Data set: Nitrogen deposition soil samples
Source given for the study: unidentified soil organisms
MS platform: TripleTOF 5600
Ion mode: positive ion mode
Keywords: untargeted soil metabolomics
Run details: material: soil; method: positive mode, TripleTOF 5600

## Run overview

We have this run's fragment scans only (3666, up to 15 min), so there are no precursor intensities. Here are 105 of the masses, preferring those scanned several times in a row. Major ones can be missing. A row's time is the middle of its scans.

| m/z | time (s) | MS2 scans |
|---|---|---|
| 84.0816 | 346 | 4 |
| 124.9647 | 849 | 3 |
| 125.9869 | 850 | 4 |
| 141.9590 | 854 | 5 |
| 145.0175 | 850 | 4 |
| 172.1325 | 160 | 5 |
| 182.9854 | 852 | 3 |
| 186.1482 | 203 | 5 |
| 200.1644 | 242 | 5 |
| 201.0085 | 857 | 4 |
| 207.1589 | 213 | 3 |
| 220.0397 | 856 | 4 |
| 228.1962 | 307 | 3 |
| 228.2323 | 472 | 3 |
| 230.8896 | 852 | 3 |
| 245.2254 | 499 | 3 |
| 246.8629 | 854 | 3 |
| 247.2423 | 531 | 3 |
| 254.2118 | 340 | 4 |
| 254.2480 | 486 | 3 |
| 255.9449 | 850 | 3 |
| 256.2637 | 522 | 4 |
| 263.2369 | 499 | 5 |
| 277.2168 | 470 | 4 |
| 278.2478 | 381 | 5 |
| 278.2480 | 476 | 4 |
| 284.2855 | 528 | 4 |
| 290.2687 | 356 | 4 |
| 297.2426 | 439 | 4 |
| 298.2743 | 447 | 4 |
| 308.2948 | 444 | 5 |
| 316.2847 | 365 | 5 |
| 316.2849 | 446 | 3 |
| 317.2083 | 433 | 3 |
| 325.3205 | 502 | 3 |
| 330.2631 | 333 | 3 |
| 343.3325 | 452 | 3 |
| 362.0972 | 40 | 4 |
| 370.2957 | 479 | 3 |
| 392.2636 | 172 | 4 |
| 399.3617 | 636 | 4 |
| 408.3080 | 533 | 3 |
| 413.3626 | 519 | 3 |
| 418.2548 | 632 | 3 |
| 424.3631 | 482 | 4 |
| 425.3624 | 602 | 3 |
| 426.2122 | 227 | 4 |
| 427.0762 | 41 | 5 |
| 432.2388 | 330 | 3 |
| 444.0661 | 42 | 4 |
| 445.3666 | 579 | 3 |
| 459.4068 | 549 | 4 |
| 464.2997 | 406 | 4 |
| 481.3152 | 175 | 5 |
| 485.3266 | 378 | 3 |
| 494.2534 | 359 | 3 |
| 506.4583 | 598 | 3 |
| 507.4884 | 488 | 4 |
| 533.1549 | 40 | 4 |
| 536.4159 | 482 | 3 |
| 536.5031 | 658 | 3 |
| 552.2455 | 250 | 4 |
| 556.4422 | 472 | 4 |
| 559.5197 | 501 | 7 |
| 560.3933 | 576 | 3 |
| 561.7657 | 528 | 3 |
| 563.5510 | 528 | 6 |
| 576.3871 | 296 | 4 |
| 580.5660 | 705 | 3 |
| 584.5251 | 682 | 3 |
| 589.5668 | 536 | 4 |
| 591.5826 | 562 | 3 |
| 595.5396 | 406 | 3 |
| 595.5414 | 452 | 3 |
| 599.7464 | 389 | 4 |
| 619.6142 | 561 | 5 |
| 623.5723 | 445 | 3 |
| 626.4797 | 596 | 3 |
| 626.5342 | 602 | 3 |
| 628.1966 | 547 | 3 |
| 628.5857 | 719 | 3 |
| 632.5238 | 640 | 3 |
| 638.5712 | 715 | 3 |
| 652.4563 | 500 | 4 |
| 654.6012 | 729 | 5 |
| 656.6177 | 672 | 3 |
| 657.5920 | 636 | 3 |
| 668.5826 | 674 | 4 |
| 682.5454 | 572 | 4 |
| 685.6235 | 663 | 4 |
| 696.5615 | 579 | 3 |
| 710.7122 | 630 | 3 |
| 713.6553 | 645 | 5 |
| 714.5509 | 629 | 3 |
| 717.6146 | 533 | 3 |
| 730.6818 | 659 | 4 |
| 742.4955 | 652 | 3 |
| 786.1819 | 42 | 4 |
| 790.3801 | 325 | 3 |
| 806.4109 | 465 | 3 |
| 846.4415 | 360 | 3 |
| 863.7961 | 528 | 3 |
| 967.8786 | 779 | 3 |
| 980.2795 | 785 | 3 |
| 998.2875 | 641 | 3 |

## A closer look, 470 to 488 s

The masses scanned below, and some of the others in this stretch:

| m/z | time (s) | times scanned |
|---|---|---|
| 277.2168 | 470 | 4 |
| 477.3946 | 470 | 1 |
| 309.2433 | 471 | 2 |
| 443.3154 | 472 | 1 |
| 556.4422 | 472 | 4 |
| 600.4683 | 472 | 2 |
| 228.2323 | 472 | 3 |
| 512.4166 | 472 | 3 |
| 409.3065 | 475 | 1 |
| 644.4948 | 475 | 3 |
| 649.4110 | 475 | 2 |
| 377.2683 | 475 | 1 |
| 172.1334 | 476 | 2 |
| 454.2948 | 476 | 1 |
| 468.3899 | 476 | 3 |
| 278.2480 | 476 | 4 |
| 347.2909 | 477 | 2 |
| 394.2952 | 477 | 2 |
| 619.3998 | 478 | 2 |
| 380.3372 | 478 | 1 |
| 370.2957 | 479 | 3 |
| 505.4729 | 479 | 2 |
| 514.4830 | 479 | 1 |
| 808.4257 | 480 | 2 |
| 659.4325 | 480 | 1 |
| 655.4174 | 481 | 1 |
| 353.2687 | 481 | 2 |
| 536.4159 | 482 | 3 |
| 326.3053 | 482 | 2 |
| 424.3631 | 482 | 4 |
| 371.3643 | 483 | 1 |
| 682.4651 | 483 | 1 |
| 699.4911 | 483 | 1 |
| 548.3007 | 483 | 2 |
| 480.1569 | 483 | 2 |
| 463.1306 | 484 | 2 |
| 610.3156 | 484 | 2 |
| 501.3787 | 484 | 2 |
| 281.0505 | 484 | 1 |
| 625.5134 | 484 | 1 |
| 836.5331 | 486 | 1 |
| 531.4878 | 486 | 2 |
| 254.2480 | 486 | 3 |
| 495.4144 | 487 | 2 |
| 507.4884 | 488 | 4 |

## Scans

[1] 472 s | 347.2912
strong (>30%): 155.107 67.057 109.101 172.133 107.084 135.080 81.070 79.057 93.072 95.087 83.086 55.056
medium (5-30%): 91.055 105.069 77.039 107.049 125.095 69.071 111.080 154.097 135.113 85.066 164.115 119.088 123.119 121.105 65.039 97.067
Best ion formula, uncertain: C18H39N2O4+.
Annotated peaks:
- 172.133 C9H18NO2+
- 155.107 C9H15O2+
- 135.113 C5H15N2O2+
- 135.080 C9H11O+
- 111.080 C7H11O+
- 109.101 C8H13+
- 107.049 C7H7O+
- 105.069 C8H9+
- 91.055 C7H7+
- 83.086 C6H11+
- 81.070 C6H9+
- 77.039 C6H5+
- 69.071 C5H9+
- 65.039 C5H5+

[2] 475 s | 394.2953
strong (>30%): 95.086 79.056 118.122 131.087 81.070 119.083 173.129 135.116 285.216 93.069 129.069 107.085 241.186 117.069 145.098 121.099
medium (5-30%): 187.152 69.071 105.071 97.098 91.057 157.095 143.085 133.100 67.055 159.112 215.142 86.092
Ion formula C23H40NO4+; adduct and structure open.

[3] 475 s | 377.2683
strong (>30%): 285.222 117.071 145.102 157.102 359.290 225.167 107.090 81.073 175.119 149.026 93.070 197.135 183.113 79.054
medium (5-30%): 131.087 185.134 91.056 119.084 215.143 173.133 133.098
Likely the lipid MG 20:5 (C23H36O4, [M+H]+).

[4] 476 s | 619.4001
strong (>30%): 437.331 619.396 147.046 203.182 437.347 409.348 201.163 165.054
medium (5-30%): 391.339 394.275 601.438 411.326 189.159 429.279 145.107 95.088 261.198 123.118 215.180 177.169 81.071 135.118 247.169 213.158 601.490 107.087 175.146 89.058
C39H55O6+; most likely C39H54O6 as [M+H]+. No structure assigned.

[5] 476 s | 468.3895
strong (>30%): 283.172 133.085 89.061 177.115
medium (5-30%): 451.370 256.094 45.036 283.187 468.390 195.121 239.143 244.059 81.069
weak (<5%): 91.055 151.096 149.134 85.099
Best ion formula, uncertain: C24H54NO7+.

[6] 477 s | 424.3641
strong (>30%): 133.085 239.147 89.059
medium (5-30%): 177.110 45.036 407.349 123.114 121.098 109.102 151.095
Tentatively Laureth-5, CCCCCCCCCCCCOCCOCCOCCOCCOCCO or a related isomer (C22H46O6, [M+NH4]+). Likely class: Organooxygen compounds. This scan alone may not settle the call.
Annotated peaks:
- 109.102 C8H13+

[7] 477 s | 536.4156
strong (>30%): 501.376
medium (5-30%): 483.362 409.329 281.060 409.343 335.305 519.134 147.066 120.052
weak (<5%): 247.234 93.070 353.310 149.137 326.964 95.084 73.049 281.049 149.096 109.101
C28H58NO8+; most likely C28H54O8 as [M+NH4]+. No structure assigned. Likely class: Glycerolipids. This scan alone may not settle the call.
Ranked candidates for C28H54O8 [M+NH4]+:
- O=C(CCCCCCCCCCCCCCCCCCCCC(=O)OCC(O)CO)OCC(O)CO (in silico) (13%)
- O=C(CCCCCCCCCCCCCCCCCCCCC(=O)OC(CO)CO)OC(CO)CO (in silico) (4%)
- CC(C)CCCCCCCCCCCCCCCC(CC(=O)OCC(O)CO)C(=O)OCC(O)CO (4%)
- not listed (79%)
Annotated peaks:
- 501.376 C28H53O7+ loss of H2O + NH3
- 409.329 C25H45O4+
- 147.066 C6H11O4+

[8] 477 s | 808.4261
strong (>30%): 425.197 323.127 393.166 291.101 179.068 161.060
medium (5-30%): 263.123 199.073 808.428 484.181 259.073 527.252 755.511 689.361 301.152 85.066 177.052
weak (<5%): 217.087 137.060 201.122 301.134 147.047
C45H62NO12+; most likely C45H58O12 as [M+NH4]+. No structure assigned.
Ranked candidates for C45H58O12 [M+NH4]+:
- COc1cc(C(Oc2ccc(C=CCOC(=O)CC(C)C)cc2OC)C(COC(=O)CC(C)C)Oc2ccc(C=CCOC(=O)CC(C)C)cc2OC)ccc1O (in silico) (19%)
- not listed (81%)
Annotated peaks:
- 808.428 C45H62NO12+ precursor
- 484.181 C22H30NO11+
- 425.197 C25H29O6+
- 393.166 C31H21+
- 323.127 C20H19O4+
- 291.101 C19H15O3+
- 217.087 C13H13O3+
- 161.060 C10H9O2+
- 137.060 C8H9O2+
- 85.066 C5H9O+

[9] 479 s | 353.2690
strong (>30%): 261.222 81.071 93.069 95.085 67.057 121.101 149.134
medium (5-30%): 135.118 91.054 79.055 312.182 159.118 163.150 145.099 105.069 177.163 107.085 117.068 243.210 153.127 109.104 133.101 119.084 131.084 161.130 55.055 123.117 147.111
Tentatively the lipid MG 18:3 (C21H36O4, [M+H]+).
Annotated peaks:
- 261.222 C18H29O+ loss of C3H8O3
- 243.210 C18H27+
- 177.163 C13H21+
- 159.118 C12H15+
- 153.127 C10H17O+
- 135.118 C10H15+
- 133.101 C10H13+
- 131.084 C10H11+
- 123.117 C9H15+
- 121.101 C9H13+
- 119.084 C9H11+
- 107.085 C8H11+
- 105.069 C8H9+
- 95.085 C7H11+
- 93.069 C7H9+
- 91.054 C7H7+
- 81.071 C6H9+
- 79.055 C6H7+
- 55.055 C4H7+

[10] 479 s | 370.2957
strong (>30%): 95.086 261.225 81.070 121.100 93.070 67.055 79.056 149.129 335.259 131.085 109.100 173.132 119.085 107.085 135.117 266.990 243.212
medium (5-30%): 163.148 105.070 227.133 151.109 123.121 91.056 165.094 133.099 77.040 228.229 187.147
Elutes with scan 9, and together they fit one molecule, C21H36O4, as [M+H]+ there and [M+NH4]+ here. Likely the lipid MG 18:3 (C21H36O4, [M+NH4]+).
Annotated peaks:
- 335.259 C21H35O3+ loss of H2O + NH3
- 243.212 C18H27+
- 173.132 C13H17+
- 163.148 C12H19+
- 135.117 C10H15+
- 131.085 C10H11+
- 119.085 C9H11+
- 109.100 C8H13+
- 107.085 C8H11+
- 105.070 C8H9+
- 95.086 C7H11+
- 93.070 C7H9+
- 81.070 C6H9+
- 77.040 C6H5+
- 67.055 C5H7+

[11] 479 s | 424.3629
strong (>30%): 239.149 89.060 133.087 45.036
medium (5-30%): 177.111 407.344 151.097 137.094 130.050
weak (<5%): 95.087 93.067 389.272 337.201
Tentatively Laureth-5, CCCCCCCCCCCCOCCOCCOCCOCCOCCO or a related isomer (C22H46O6, [M+NH4]+). Likely class: Organooxygen compounds.
Annotated peaks:
- 239.149 C10H23O6+
- 151.097 C6H15O4+

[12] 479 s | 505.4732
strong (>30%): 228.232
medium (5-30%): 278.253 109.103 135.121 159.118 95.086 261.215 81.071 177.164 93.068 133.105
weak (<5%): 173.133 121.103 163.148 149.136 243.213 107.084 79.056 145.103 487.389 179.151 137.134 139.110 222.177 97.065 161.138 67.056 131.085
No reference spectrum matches. Tentative formulas, best first: C32H61N2O2+, score 0.30. Fragments with one fitting formula: 159.118 C12H15+, 95.086 C7H11+.

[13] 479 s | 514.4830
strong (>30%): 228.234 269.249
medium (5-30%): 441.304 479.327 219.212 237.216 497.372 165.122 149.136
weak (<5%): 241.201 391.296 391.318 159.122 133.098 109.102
Ion formula C31H64NO4+; adduct and structure open.

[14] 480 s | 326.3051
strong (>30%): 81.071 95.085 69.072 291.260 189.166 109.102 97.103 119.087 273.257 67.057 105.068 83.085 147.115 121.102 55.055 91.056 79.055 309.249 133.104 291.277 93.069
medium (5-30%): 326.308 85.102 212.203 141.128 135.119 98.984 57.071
Ion formula C20H40NO2+; adduct and structure open. This scan alone may not settle the call.

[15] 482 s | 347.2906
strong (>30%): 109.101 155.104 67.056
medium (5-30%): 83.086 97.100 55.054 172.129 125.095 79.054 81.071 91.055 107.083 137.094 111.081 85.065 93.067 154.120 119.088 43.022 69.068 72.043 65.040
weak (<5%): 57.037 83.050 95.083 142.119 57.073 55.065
Best ion formula, uncertain: C18H39N2O4+. This ion alone may not settle the call.
Annotated peaks:
- 111.081 C7H11O+
- 109.101 C8H13+
- 97.100 C7H13+
- 91.055 C7H7+
- 85.065 C5H9O+
- 83.086 C6H11+
- 83.050 C5H7O+
- 81.071 C6H9+
- 79.054 C6H7+
- 55.054 C4H7+

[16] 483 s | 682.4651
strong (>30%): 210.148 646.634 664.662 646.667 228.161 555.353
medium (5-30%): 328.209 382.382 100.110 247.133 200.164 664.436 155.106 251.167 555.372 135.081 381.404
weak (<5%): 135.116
Tentatively Enniatin A2, CCC(C)C1C(=O)OC(C(C)C)C(=O)N(C)C(C(C)CC)C(=O)OC(C(C)C)C(=O)N(C)C(CC(C)C)C(=O)OC(C(C)C)C(=O)N1C or a related isomer (C36H63N3O9, [M+H]+). Likely class: Peptidomimetics.
Annotated peaks:
- 555.372 C34H51O6+
- 555.353 C30H51O9+
- 328.209 C12H30N3O7+
- 251.167 C18H21N+•
- 247.133 C15H19O3+
- 228.161 C12H22NO3+
- 210.148 C12H20NO2+
- 200.164 C11H22NO2+
- 155.106 C9H15O2+
- 135.081 C9H11O+

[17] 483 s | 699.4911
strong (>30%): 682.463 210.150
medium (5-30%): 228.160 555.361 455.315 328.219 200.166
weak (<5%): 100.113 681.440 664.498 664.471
Elutes with scan 16, and the two masses fit one molecule, C36H63N3O9, as [M+H]+ there and [M+NH4]+ here. The ion is then C36H67N4O9+.
Ranked candidates for C36H63N3O9 [M+NH4]+:
- Enniatin A, CCC(C)C1C(=O)OC(C(C)C)C(=O)N(C)C(C(C)CC)C(=O)OC(C(C)C)C(=O)N(C)C(C(C)CC)C(=O)OC(C(C)C)C(=O)N1C (13%)
- CCC(C)CC1OC(=O)C(C(C)C)N(C)C(=O)C(CC(C)C)OC(=O)C(C(C)C)N(C)C(=O)C(C(C)C)OC(=O)C(C(C)C)N(C)C1=O (4%)
- Enniatin A2, CCC(C)C1C(=O)OC(C(C)C)C(=O)N(C)C(C(C)CC)C(=O)OC(C(C)C)C(=O)N(C)C(CC(C)C)C(=O)OC(C(C)C)C(=O)N1C (3%)
- not listed (80%)
Annotated peaks:
- 682.463 C36H64N3O9+ loss of NH3
- 555.361 C29H51N2O8+
- 455.315 C24H43N2O6+
- 228.160 C12H22NO3+
- 210.150 C12H20NO2+
- 200.166 C11H22NO2+
- 100.113 C6H14N+

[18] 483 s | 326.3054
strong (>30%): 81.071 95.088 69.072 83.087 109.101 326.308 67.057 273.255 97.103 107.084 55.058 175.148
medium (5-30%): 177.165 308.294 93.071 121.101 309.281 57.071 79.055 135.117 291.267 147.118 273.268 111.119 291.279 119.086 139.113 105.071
Ion formula C20H40NO2+; adduct and structure open. This scan alone may not settle the call.

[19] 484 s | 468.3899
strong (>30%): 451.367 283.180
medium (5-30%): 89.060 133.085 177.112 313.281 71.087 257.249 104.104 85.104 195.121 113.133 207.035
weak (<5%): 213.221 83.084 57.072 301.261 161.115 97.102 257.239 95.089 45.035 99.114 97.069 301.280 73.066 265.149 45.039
Ion formula C24H54NO7+; adduct and structure open. This scan alone may not settle the call.

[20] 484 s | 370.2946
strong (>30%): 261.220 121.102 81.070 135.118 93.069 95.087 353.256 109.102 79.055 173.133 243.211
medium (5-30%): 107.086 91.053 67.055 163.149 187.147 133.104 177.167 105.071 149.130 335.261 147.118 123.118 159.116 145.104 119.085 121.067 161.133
Elutes with scan 9, and together they fit one molecule, C21H36O4, as [M+H]+ there and [M+NH4]+ here. That would make the ion C21H40NO4+.
Annotated peaks:
- 261.220 C18H29O+
- 243.211 C18H27+
- 173.133 C13H17+
- 161.133 C12H17+
- 159.116 C12H15+
- 123.118 C9H15+
- 121.102 C9H13+
- 119.085 C9H11+
- 109.102 C8H13+
- 107.086 C8H11+
- 105.071 C8H9+
- 95.087 C7H11+
- 93.069 C7H9+
- 91.053 C7H7+
- 81.070 C6H9+
- 79.055 C6H7+
- 67.055 C5H7+

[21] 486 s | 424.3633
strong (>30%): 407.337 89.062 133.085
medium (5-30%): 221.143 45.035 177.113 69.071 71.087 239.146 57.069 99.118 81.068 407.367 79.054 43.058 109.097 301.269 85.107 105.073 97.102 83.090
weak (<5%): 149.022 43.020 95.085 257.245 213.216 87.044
Ion formula C22H50NO6+; adduct and structure open. This scan alone may not settle the call.

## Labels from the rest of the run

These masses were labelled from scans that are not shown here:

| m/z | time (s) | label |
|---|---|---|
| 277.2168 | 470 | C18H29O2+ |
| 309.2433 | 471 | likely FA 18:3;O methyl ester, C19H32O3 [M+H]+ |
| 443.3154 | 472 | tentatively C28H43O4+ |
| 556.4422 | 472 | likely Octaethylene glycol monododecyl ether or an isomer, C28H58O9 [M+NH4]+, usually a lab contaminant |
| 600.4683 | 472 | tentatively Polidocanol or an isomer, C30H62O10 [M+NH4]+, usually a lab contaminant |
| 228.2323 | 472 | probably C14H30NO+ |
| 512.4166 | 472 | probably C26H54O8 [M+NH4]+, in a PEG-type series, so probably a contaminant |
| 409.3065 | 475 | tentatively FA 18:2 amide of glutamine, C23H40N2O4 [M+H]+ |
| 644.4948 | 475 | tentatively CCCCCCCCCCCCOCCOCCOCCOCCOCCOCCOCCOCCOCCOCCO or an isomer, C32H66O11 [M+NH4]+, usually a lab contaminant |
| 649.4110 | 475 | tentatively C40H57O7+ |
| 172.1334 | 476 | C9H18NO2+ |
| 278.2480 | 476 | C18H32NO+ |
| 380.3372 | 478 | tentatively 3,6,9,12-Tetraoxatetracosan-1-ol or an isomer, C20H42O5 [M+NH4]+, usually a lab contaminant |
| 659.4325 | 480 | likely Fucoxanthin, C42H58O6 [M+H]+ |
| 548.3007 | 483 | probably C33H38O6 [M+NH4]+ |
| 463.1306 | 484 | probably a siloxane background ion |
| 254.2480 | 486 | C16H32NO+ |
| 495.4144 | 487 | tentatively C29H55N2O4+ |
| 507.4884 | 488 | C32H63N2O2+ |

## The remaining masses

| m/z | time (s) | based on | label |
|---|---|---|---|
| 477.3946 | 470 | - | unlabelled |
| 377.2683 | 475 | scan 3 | likely MG 20:5, C23H36O4 [M+H]+ |
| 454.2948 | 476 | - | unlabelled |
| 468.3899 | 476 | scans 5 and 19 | tentatively C24H54NO7+, in a PEG-type series, so probably a contaminant |
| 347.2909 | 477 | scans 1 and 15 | tentatively C18H39N2O4+ |
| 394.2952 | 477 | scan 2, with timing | probably [M+NH4]+ of the molecule that gives 377.2683 (likely MG 20:5) |
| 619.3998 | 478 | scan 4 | probably C39H54O6 [M+H]+ |
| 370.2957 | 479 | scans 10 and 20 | likely MG 18:3, C21H36O4 [M+NH4]+, though it lies in a PEG-type series |
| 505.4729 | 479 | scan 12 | unlabelled |
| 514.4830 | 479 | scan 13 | probably C31H64NO4+ |
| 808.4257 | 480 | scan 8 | probably C45H58O12 [M+NH4]+ |
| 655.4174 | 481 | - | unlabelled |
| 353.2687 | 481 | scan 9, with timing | probably [M+H]+ of the molecule that gives 370.2957 (likely MG 18:3), though it lies in a PEG-type series |
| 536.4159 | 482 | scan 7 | probably C28H54O8 [M+NH4]+ |
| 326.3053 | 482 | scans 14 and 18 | probably C20H40NO2+ |
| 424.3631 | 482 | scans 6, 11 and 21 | tentatively Laureth-5 or an isomer, C22H46O6 [M+NH4]+, usually a lab contaminant |
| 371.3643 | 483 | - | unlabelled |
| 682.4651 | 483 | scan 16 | tentatively Enniatin A2 or an isomer, C36H63N3O9 [M+H]+ |
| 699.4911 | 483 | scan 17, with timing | probably [M+NH4]+ of the molecule that gives 682.4651 (tentatively Enniatin A2 or an isomer) |
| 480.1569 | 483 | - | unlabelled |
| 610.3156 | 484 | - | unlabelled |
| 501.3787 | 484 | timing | probably [M+H-H2O]+ of the molecule that gives 536.4159 (C28H54O8) |
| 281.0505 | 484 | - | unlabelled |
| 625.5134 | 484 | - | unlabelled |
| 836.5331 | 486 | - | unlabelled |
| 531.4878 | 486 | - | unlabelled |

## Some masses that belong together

- At 475 s, 2 masses probably come from one molecule, likely MG 20:5 (C23H36O4): 377.2683 [M+H]+ and 394.2952 [M+NH4]+.
- At 479 s, 2 masses probably come from one molecule, likely MG 18:3 (C21H36O4), though it lies in a PEG-type series: 370.2957 [M+NH4]+ and 353.2687 [M+H]+.
- At 482 s, 2 masses probably come from one molecule, C28H54O8: 536.4159 [M+NH4]+ and 501.3787 [M+H-H2O]+.
- At 483 s, 2 masses probably come from one molecule, tentatively Enniatin A2 or an isomer (C36H63N3O9): 682.4651 [M+H]+ and 699.4911 [M+NH4]+.